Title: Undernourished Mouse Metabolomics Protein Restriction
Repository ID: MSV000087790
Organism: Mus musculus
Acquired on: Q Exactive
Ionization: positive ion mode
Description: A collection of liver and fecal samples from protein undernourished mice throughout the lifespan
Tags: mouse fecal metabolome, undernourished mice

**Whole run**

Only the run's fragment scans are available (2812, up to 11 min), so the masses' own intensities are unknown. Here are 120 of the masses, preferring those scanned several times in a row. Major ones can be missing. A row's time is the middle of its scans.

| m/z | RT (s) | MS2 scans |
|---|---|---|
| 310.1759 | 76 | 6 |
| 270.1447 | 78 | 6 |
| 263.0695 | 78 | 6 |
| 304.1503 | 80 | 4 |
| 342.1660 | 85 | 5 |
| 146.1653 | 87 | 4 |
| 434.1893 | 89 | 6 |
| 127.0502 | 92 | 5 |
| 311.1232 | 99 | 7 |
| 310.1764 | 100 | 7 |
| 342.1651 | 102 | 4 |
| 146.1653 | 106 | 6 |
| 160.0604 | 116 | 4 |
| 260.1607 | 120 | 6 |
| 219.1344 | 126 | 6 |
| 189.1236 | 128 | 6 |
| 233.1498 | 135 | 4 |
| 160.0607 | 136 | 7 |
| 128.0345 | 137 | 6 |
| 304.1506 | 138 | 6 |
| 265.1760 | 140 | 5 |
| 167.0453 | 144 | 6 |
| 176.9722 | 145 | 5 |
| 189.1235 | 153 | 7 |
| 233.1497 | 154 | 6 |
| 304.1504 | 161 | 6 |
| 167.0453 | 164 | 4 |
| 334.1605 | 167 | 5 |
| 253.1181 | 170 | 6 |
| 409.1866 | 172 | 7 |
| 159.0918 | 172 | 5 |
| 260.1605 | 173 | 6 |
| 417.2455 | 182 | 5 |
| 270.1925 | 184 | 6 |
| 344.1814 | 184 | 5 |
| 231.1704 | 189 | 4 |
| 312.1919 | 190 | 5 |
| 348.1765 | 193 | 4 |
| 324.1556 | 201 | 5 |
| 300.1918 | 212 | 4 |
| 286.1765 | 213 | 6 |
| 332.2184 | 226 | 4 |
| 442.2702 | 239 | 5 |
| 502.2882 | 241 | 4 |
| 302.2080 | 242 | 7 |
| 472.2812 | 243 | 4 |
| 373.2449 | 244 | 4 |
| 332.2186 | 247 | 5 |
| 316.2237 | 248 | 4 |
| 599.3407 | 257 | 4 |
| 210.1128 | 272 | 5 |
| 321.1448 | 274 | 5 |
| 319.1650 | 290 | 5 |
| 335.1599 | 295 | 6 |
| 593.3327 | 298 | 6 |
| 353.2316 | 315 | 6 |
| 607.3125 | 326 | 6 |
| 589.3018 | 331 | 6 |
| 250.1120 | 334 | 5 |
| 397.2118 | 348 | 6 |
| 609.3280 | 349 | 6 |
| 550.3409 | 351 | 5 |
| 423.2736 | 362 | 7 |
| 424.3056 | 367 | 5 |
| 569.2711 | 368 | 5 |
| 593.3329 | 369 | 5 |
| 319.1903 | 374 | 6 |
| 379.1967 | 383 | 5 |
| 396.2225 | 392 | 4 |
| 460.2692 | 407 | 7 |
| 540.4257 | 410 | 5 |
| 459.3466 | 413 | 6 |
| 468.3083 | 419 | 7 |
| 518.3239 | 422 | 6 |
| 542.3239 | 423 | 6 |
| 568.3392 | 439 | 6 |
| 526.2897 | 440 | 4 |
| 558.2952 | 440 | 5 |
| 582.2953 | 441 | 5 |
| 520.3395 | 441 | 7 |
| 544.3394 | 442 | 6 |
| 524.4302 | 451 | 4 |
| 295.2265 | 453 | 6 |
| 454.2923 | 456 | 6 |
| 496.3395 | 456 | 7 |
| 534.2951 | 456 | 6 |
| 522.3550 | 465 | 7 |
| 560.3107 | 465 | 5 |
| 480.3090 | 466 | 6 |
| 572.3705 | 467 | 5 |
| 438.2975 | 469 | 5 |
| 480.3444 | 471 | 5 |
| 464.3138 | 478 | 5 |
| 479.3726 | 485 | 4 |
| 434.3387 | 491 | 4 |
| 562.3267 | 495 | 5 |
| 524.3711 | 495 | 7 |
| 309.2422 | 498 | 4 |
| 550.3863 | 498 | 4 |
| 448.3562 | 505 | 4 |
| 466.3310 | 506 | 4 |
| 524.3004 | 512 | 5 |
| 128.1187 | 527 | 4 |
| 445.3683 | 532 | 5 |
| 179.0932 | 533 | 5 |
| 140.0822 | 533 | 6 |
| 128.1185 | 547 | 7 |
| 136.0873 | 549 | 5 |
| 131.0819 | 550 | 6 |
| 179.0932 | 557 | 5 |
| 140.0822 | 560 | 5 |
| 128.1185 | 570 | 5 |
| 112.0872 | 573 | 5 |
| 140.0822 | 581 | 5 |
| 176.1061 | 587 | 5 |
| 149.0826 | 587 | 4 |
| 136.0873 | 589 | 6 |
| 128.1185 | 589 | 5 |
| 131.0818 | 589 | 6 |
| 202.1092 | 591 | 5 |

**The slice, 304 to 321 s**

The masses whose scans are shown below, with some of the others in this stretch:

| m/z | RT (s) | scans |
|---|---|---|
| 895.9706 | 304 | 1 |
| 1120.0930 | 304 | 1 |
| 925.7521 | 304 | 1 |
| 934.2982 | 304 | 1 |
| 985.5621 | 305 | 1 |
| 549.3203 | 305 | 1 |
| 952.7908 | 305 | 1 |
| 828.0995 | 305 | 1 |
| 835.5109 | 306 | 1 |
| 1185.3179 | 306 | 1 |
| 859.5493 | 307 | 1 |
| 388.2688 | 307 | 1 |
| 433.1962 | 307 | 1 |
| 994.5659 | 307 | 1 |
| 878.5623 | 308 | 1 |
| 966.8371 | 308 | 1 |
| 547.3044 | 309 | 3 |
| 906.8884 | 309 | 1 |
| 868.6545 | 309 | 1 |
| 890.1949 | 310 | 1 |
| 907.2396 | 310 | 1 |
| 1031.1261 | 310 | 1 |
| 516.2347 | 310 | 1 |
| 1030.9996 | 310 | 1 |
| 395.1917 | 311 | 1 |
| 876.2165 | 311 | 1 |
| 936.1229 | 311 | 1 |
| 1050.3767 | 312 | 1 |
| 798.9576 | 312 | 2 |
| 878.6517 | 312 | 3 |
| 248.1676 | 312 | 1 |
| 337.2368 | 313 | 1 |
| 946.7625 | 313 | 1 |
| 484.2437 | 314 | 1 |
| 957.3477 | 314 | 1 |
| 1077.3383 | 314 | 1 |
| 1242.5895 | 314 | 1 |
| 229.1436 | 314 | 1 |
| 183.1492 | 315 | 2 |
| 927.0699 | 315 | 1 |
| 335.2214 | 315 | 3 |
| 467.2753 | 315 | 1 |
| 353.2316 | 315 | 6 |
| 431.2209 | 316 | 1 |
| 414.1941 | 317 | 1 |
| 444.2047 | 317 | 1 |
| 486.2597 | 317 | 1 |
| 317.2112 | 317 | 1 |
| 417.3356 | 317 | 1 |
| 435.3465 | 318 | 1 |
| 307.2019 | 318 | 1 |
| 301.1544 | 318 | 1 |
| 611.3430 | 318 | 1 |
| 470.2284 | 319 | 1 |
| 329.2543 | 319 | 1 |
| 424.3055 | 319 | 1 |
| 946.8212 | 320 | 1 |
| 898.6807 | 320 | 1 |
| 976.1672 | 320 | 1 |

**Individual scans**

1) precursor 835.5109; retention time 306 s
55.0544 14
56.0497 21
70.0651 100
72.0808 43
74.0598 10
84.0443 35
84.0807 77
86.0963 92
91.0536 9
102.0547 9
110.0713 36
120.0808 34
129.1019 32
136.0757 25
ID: Low-mass fragments fit 120.0808 C8H10N+, 102.0547 C4H8NO2+, 91.0536 C7H7+, 86.0963 C5H12N+, 84.0807 C5H10N+, 84.0443 C4H6NO+, 74.0598 C3H8NO+, 72.0808 C4H10N+, 70.0651 C4H8N+, 56.0497 C3H6N+, 55.0544 C4H7+.

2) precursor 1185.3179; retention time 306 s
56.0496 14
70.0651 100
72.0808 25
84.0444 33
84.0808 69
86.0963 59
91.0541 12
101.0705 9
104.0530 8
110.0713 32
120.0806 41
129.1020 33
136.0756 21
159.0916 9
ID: Low-mass fragments fit 159.0916 C10H11N2+, 120.0806 C8H10N+, 101.0705 C4H9N2O+, 91.0541 C7H7+, 86.0963 C5H12N+, 84.0808 C5H10N+, 84.0444 C4H6NO+, 72.0808 C4H10N+, 70.0651 C4H8N+, 56.0496 C3H6N+.

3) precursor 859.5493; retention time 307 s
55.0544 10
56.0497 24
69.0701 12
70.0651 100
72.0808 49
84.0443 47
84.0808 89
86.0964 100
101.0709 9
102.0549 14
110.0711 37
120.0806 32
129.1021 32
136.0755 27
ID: Low-mass fragments fit 120.0806 C8H10N+, 102.0549 C4H8NO2+, 101.0709 C4H9N2O+, 86.0964 C5H12N+, 84.0808 C5H10N+, 84.0443 C4H6NO+, 72.0808 C4H10N+, 70.0651 C4H8N+, 69.0701 C5H9+, 56.0497 C3H6N+, 55.0544 C4H7+.

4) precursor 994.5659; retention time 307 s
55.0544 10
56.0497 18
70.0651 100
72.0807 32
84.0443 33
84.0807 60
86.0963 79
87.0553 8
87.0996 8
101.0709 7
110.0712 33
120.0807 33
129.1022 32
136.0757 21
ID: Low-mass fragments fit 136.0757 C8H10NO+, 120.0807 C8H10N+, 101.0709 C4H9N2O+, 87.0553 C3H7N2O+, 86.0963 C5H12N+, 84.0807 C5H10N+, 84.0443 C4H6NO+, 72.0807 C4H10N+, 70.0651 C4H8N+, 56.0497 C3H6N+, 55.0544 C4H7+.

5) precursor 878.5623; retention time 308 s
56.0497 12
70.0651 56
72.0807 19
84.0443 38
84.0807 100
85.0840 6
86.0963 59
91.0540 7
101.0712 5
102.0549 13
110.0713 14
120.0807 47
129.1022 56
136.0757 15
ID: Low-mass fragments fit 136.0757 C8H10NO+, 120.0807 C8H10N+, 102.0549 C4H8NO2+, 101.0712 C4H9N2O+, 91.0540 C7H7+, 86.0963 C5H12N+, 84.0807 C5H10N+, 84.0443 C4H6NO+, 72.0807 C4H10N+, 70.0651 C4H8N+, 56.0497 C3H6N+.

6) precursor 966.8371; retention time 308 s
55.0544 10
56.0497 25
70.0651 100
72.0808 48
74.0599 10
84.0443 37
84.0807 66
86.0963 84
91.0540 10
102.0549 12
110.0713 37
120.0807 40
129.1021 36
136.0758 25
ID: Low-mass fragments fit 136.0758 C8H10NO+, 120.0807 C8H10N+, 102.0549 C4H8NO2+, 91.0540 C7H7+, 86.0963 C5H12N+, 84.0807 C5H10N+, 84.0443 C4H6NO+, 74.0599 C3H8NO+, 72.0808 C4H10N+, 70.0651 C4H8N+, 56.0497 C3H6N+, 55.0544 C4H7+.

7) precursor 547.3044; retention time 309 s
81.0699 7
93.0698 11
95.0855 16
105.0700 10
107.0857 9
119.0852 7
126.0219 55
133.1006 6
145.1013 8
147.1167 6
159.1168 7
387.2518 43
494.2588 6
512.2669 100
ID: Tentative composition C26H47N2O8S+. This ion alone may not settle the call.
Peak assignments: 512.2669 C26H42NO7S+ (loss of H2O + NH3) | 494.2588 C26H40NO6S+ (loss of 2 H2O + NH3) | 387.2518 C24H35O4+ | 159.1168 C12H15+ | 147.1167 C11H15+ | 145.1013 C11H13+ | 133.1006 C10H13+ | 126.0219 C2H8NO3S+ | 119.0852 C9H11+ | 107.0857 C8H11+ | 105.0700 C8H9+ | 95.0855 C7H11+ | 93.0698 C7H9+ | 81.0699 C6H9+

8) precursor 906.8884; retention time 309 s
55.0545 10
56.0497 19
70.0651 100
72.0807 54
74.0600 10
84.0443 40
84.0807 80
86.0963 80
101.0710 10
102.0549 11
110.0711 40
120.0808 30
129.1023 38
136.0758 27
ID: Low-mass fragments fit 136.0758 C8H10NO+, 129.1023 C6H13N2O+, 120.0808 C8H10N+, 102.0549 C4H8NO2+, 101.0710 C4H9N2O+, 86.0963 C5H12N+, 84.0807 C5H10N+, 84.0443 C4H6NO+, 74.0600 C3H8NO+, 72.0807 C4H10N+, 70.0651 C4H8N+, 56.0497 C3H6N+, 55.0545 C4H7+.

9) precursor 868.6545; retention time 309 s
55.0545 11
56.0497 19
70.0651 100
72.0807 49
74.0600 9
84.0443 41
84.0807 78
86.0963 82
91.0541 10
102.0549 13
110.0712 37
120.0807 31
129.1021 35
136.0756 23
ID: Low-mass fragments fit 120.0807 C8H10N+, 102.0549 C4H8NO2+, 91.0541 C7H7+, 86.0963 C5H12N+, 84.0807 C5H10N+, 84.0443 C4H6NO+, 74.0600 C3H8NO+, 72.0807 C4H10N+, 70.0651 C4H8N+, 56.0497 C3H6N+, 55.0545 C4H7+.

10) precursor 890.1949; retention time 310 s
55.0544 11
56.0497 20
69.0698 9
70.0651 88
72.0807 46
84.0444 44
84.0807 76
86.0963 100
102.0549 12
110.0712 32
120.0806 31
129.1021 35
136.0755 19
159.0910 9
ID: Low-mass fragments fit 159.0910 C10H11N2+, 120.0806 C8H10N+, 102.0549 C4H8NO2+, 86.0963 C5H12N+, 84.0807 C5H10N+, 84.0444 C4H6NO+, 72.0807 C4H10N+, 70.0651 C4H8N+, 69.0698 C5H9+, 56.0497 C3H6N+, 55.0544 C4H7+.

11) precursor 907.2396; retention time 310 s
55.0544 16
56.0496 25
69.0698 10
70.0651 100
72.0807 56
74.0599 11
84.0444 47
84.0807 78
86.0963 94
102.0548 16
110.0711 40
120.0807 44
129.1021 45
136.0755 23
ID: Low-mass fragments fit 120.0807 C8H10N+, 102.0548 C4H8NO2+, 86.0963 C5H12N+, 84.0807 C5H10N+, 84.0444 C4H6NO+, 74.0599 C3H8NO+, 72.0807 C4H10N+, 70.0651 C4H8N+, 69.0698 C5H9+, 56.0496 C3H6N+, 55.0544 C4H7+.

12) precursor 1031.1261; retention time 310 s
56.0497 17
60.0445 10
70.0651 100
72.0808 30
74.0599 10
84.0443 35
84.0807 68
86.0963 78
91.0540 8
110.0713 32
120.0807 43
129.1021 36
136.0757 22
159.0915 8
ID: Low-mass fragments fit 159.0915 C10H11N2+, 136.0757 C8H10NO+, 120.0807 C8H10N+, 91.0540 C7H7+, 86.0963 C5H12N+, 84.0807 C5H10N+, 84.0443 C4H6NO+, 74.0599 C3H8NO+, 72.0808 C4H10N+, 70.0651 C4H8N+, 60.0445 C2H6NO+, 56.0497 C3H6N+.

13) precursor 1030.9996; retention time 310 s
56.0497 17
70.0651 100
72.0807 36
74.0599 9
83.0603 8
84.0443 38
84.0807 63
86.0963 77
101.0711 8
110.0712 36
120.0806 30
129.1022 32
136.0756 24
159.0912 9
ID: Low-mass fragments fit 159.0912 C10H11N2+, 120.0806 C8H10N+, 101.0711 C4H9N2O+, 86.0963 C5H12N+, 84.0807 C5H10N+, 84.0443 C4H6NO+, 83.0603 C4H7N2+, 74.0599 C3H8NO+, 72.0807 C4H10N+, 70.0651 C4H8N+, 56.0497 C3H6N+.

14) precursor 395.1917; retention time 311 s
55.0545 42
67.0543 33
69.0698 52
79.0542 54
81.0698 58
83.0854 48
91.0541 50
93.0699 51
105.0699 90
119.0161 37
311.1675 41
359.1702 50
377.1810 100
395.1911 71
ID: Best formula C17H30O10 as [M+H]+; not identified further.
Peak assignments: 395.1911 C17H31O10+ (precursor) | 377.1810 C17H29O9+ (loss of H2O) | 359.1702 C17H27O8+ (loss of 2 H2O) | 105.0699 C8H9+ | 93.0699 C7H9+ | 91.0541 C7H7+ | 83.0854 C6H11+ | 81.0698 C6H9+ | 79.0542 C6H7+ | 69.0698 C5H9+ | 67.0543 C5H7+ | 55.0545 C4H7+

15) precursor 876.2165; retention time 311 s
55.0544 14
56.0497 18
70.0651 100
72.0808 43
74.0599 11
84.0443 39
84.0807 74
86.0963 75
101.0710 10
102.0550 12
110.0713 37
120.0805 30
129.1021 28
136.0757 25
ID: Low-mass fragments fit 136.0757 C8H10NO+, 120.0805 C8H10N+, 102.0550 C4H8NO2+, 101.0710 C4H9N2O+, 86.0963 C5H12N+, 84.0807 C5H10N+, 84.0443 C4H6NO+, 74.0599 C3H8NO+, 72.0808 C4H10N+, 70.0651 C4H8N+, 56.0497 C3H6N+, 55.0544 C4H7+.

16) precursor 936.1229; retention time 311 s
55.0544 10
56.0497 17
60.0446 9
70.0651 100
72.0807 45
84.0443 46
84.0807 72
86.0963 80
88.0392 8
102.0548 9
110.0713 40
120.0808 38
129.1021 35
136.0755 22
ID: Low-mass fragments fit 120.0808 C8H10N+, 102.0548 C4H8NO2+, 88.0392 C3H6NO2+, 86.0963 C5H12N+, 84.0807 C5H10N+, 84.0443 C4H6NO+, 72.0807 C4H10N+, 70.0651 C4H8N+, 60.0446 C2H6NO+, 56.0497 C3H6N+, 55.0544 C4H7+.

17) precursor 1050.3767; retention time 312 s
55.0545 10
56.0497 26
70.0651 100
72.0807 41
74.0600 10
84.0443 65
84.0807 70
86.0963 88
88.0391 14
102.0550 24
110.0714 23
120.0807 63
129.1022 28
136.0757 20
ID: Low-mass fragments fit 136.0757 C8H10NO+, 120.0807 C8H10N+, 102.0550 C4H8NO2+, 88.0391 C3H6NO2+, 86.0963 C5H12N+, 84.0807 C5H10N+, 84.0443 C4H6NO+, 74.0600 C3H8NO+, 72.0807 C4H10N+, 70.0651 C4H8N+, 56.0497 C3H6N+, 55.0545 C4H7+.

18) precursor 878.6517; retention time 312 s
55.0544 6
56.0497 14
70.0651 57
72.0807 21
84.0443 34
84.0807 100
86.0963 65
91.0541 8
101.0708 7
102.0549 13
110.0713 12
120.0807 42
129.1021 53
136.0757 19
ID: Low-mass fragments fit 136.0757 C8H10NO+, 120.0807 C8H10N+, 102.0549 C4H8NO2+, 101.0708 C4H9N2O+, 91.0541 C7H7+, 86.0963 C5H12N+, 84.0807 C5H10N+, 84.0443 C4H6NO+, 72.0807 C4H10N+, 70.0651 C4H8N+, 56.0497 C3H6N+, 55.0544 C4H7+.

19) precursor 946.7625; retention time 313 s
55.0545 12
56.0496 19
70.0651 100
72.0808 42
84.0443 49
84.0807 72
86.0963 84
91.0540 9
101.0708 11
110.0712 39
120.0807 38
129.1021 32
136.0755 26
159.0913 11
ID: Low-mass fragments fit 159.0913 C10H11N2+, 120.0807 C8H10N+, 101.0708 C4H9N2O+, 91.0540 C7H7+, 86.0963 C5H12N+, 84.0807 C5H10N+, 84.0443 C4H6NO+, 72.0808 C4H10N+, 70.0651 C4H8N+, 56.0496 C3H6N+, 55.0545 C4H7+.

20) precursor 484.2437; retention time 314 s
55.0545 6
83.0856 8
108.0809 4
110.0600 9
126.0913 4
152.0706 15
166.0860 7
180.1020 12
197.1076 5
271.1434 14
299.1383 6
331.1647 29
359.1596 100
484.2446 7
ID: Likely formula C26H33N3O6 ([M+H]+, ion C26H34N3O6+). Class: Tetrapyrroles and derivatives.
Peak assignments: 484.2446 C26H34N3O6+ (precursor) | 359.1596 C19H23N2O5+ | 331.1647 C18H23N2O4+ | 299.1383 C17H19N2O3+ | 271.1434 C16H19N2O2+ | 197.1076 C13H13N2+ | 180.1020 C10H14NO2+ | 166.0860 C9H12NO2+ | 152.0706 C8H10NO2+ | 126.0913 C7H12NO+ | 110.0600 C6H8NO+ | 83.0856 C6H11+ | 55.0545 C4H7+

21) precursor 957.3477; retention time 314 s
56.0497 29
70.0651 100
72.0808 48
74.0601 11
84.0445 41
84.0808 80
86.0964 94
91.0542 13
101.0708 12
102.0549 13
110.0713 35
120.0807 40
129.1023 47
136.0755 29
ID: Low-mass fragments fit 129.1023 C6H13N2O+, 120.0807 C8H10N+, 102.0549 C4H8NO2+, 101.0708 C4H9N2O+, 91.0542 C7H7+, 86.0964 C5H12N+, 84.0808 C5H10N+, 84.0445 C4H6NO+, 74.0601 C3H8NO+, 72.0808 C4H10N+, 70.0651 C4H8N+, 56.0497 C3H6N+.

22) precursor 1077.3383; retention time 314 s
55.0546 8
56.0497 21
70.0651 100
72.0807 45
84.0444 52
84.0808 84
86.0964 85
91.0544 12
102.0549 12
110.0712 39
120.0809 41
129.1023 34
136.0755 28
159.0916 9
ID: Low-mass fragments fit 159.0916 C10H11N2+, 129.1023 C6H13N2O+, 120.0809 C8H10N+, 102.0549 C4H8NO2+, 91.0544 C7H7+, 86.0964 C5H12N+, 84.0808 C5H10N+, 84.0444 C4H6NO+, 72.0807 C4H10N+, 70.0651 C4H8N+, 56.0497 C3H6N+, 55.0546 C4H7+.

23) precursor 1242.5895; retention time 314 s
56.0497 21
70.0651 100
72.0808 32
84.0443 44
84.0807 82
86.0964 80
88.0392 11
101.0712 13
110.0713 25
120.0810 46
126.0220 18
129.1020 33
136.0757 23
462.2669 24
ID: Low-mass fragments fit 120.0810 C8H10N+, 101.0712 C4H9N2O+, 88.0392 C3H6NO2+, 86.0964 C5H12N+, 84.0807 C5H10N+, 84.0443 C4H6NO+, 72.0808 C4H10N+, 70.0651 C4H8N+, 56.0497 C3H6N+.

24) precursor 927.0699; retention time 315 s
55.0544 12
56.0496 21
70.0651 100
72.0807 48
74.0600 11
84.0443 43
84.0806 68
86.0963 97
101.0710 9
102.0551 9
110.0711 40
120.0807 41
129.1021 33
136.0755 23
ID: Low-mass fragments fit 120.0807 C8H10N+, 102.0551 C4H8NO2+, 101.0710 C4H9N2O+, 86.0963 C5H12N+, 84.0806 C5H10N+, 84.0443 C4H6NO+, 74.0600 C3H8NO+, 72.0807 C4H10N+, 70.0651 C4H8N+, 56.0496 C3H6N+, 55.0544 C4H7+.

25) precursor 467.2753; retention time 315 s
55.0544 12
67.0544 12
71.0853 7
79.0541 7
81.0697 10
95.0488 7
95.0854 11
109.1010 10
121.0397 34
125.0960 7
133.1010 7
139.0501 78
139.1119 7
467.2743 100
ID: Low-mass fragments fit 139.1119 C9H15O+, 139.0501 C6H7N2O2+, 133.1010 C10H13+, 109.1010 C8H13+, 95.0854 C7H11+, 81.0697 C6H9+, 79.0541 C6H7+, 71.0853 C5H11+, 67.0544 C5H7+, 55.0544 C4H7+. Ranked ion formulas (unconfirmed): C24H39N2O7+ 0.23.

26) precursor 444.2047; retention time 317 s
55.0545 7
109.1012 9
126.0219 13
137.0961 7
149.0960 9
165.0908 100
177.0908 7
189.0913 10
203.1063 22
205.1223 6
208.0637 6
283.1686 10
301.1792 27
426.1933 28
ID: Tentative composition C21H34NO7S+. This ion alone may not settle the call.
Peak assignments: 426.1933 C21H32NO6S+ (loss of H2O) | 301.1792 C19H25O3+ | 283.1686 C19H23O2+ | 208.0637 C7H14NO4S+ | 205.1223 C13H17O2+ | 203.1063 C13H15O2+ | 189.0913 C12H13O2+ | 177.0908 C11H13O2+ | 165.0908 C10H13O2+ | 149.0960 C10H13O+ | 137.0961 C9H13O+ | 126.0219 C2H8NO3S+ | 109.1012 C8H13+ | 55.0545 C4H7+

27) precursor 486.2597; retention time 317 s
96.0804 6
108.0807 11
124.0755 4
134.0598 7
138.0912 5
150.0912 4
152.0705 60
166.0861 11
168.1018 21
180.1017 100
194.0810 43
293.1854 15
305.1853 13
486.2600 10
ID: Likely formula C26H35N3O6 ([M+H]+, ion C26H36N3O6+).
Peak assignments: 486.2600 C26H36N3O6+ (precursor) | 305.1853 C17H25N2O3+ | 293.1854 C16H25N2O3+ | 194.0810 C10H12NO3+ | 180.1017 C10H14NO2+ | 168.1018 C9H14NO2+ | 166.0861 C9H12NO2+ | 152.0705 C8H10NO2+ | 150.0912 C9H12NO+ | 138.0912 C8H12NO+ | 134.0598 C8H8NO+ | 124.0755 C7H10NO+ | 108.0807 C7H10N+ | 96.0804 C6H10N+
Ranked candidates for C26H35N3O6 [M+H]+: CCC1C(=O)NC(Cc2[nH]c(Cc3[nH]c(C=O)c(C)c3CCC(=O)O)c(CCC(=O)O)c2C)C1C (in silico) (0.12) | none of these (0.88)

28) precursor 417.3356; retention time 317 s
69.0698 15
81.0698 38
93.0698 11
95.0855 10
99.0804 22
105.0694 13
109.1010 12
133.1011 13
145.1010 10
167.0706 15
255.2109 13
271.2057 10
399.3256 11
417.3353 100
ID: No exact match. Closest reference: Panaxatriol, CC1(C)CCCC(C)(C2CCC3(C)C2C(O)CC2C4(C)CCC(O)C(C)(C)C4C(O)CC23C)O1 ([M+H-H2O]+ 459.3833), shifted by -42.0470 (-C3H6). Ion formula C27H45O3+. The link is tentative.
Peak assignments: 417.3353 C27H45O3+ (precursor) | 399.3256 C27H43O2+ (loss of H2O) | 145.1010 C11H13+ | 133.1011 C10H13+ | 109.1010 C8H13+ | 105.0694 C8H9+ | 99.0804 C6H11O+ | 95.0855 C7H11+ | 93.0698 C7H9+ | 81.0698 C6H9+ | 69.0698 C5H9+

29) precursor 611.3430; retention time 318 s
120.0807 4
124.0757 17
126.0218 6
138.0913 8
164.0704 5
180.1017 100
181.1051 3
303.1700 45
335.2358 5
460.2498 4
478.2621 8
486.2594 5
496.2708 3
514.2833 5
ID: Tentative composition C33H47N4O7+. This spectrum alone may not be enough to confirm it.
Peak assignments: 486.2594 C26H36N3O6+ | 460.2498 C29H34NO4+ | 335.2358 C24H31O+ | 303.1700 C17H23N2O3+ | 180.1017 C10H14NO2+ | 164.0704 C9H10NO2+ | 138.0913 C8H12NO+ | 124.0757 C7H10NO+ | 120.0807 C8H10N+

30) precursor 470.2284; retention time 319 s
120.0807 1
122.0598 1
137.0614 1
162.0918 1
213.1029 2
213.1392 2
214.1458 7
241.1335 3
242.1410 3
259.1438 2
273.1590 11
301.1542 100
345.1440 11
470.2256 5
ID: Ranked ion formulas (unconfirmed): C25H32N3O6+ 0.35.

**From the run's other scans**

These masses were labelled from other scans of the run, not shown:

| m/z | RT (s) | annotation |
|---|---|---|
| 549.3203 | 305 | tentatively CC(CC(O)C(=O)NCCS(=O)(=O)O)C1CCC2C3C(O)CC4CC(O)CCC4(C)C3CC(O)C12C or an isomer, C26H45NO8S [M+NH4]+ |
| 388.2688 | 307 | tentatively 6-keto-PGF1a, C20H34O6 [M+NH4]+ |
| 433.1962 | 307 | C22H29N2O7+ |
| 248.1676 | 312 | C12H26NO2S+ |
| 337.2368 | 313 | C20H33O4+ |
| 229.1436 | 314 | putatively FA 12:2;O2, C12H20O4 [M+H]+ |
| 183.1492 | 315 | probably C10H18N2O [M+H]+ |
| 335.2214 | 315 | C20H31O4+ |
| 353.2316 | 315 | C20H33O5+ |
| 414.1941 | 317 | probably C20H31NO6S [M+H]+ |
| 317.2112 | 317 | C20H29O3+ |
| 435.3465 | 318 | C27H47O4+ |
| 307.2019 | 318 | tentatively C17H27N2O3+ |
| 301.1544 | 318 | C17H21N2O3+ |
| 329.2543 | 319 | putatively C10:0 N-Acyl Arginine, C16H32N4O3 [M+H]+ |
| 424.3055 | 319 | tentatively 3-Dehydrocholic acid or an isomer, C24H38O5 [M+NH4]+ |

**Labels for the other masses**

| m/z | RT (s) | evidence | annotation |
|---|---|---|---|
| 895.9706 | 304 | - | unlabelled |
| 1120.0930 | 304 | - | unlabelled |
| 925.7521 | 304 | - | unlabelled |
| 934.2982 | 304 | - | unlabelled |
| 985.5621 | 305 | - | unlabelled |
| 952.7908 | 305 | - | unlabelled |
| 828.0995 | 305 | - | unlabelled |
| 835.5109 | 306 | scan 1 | unlabelled |
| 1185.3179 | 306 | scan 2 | unlabelled |
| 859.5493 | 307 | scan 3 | unlabelled |
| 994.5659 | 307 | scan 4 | unlabelled |
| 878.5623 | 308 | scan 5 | unlabelled |
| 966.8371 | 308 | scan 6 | unlabelled |
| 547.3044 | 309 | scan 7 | tentatively C26H47N2O8S+ |
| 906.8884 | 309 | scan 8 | unlabelled |
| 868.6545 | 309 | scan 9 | unlabelled |
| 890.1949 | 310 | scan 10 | unlabelled |
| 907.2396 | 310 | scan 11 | unlabelled |
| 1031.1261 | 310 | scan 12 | unlabelled |
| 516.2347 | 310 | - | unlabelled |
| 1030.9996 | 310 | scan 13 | unlabelled |
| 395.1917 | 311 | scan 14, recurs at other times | probably C17H30O10 [M+H]+ (perhaps background, or a peak's tail) |
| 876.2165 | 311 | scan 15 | unlabelled |
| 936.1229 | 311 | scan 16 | unlabelled |
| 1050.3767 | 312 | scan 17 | unlabelled |
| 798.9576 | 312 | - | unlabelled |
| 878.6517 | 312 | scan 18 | unlabelled |
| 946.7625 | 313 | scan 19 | unlabelled |
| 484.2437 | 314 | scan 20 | probably C26H33N3O6 [M+H]+ |
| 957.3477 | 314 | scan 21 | unlabelled |
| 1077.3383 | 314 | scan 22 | unlabelled |
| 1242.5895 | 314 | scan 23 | unlabelled |
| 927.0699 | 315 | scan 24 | unlabelled |
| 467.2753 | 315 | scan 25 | unlabelled |
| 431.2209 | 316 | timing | probably [M+NH4]+ of the molecule that gives 414.1941 (C20H31NO6S) |
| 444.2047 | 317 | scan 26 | tentatively C21H34NO7S+ |
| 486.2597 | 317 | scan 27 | probably C26H35N3O6 [M+H]+ |
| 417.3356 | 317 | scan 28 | C27H45O3+ |
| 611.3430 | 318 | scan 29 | tentatively C33H47N4O7+ |
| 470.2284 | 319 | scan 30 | unlabelled |
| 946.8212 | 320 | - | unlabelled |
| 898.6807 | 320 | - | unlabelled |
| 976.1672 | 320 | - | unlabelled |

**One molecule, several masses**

- At 317 s, 2 masses probably come from one molecule, C20H31NO6S: 414.1941 [M+H]+ and 431.2209 [M+NH4]+.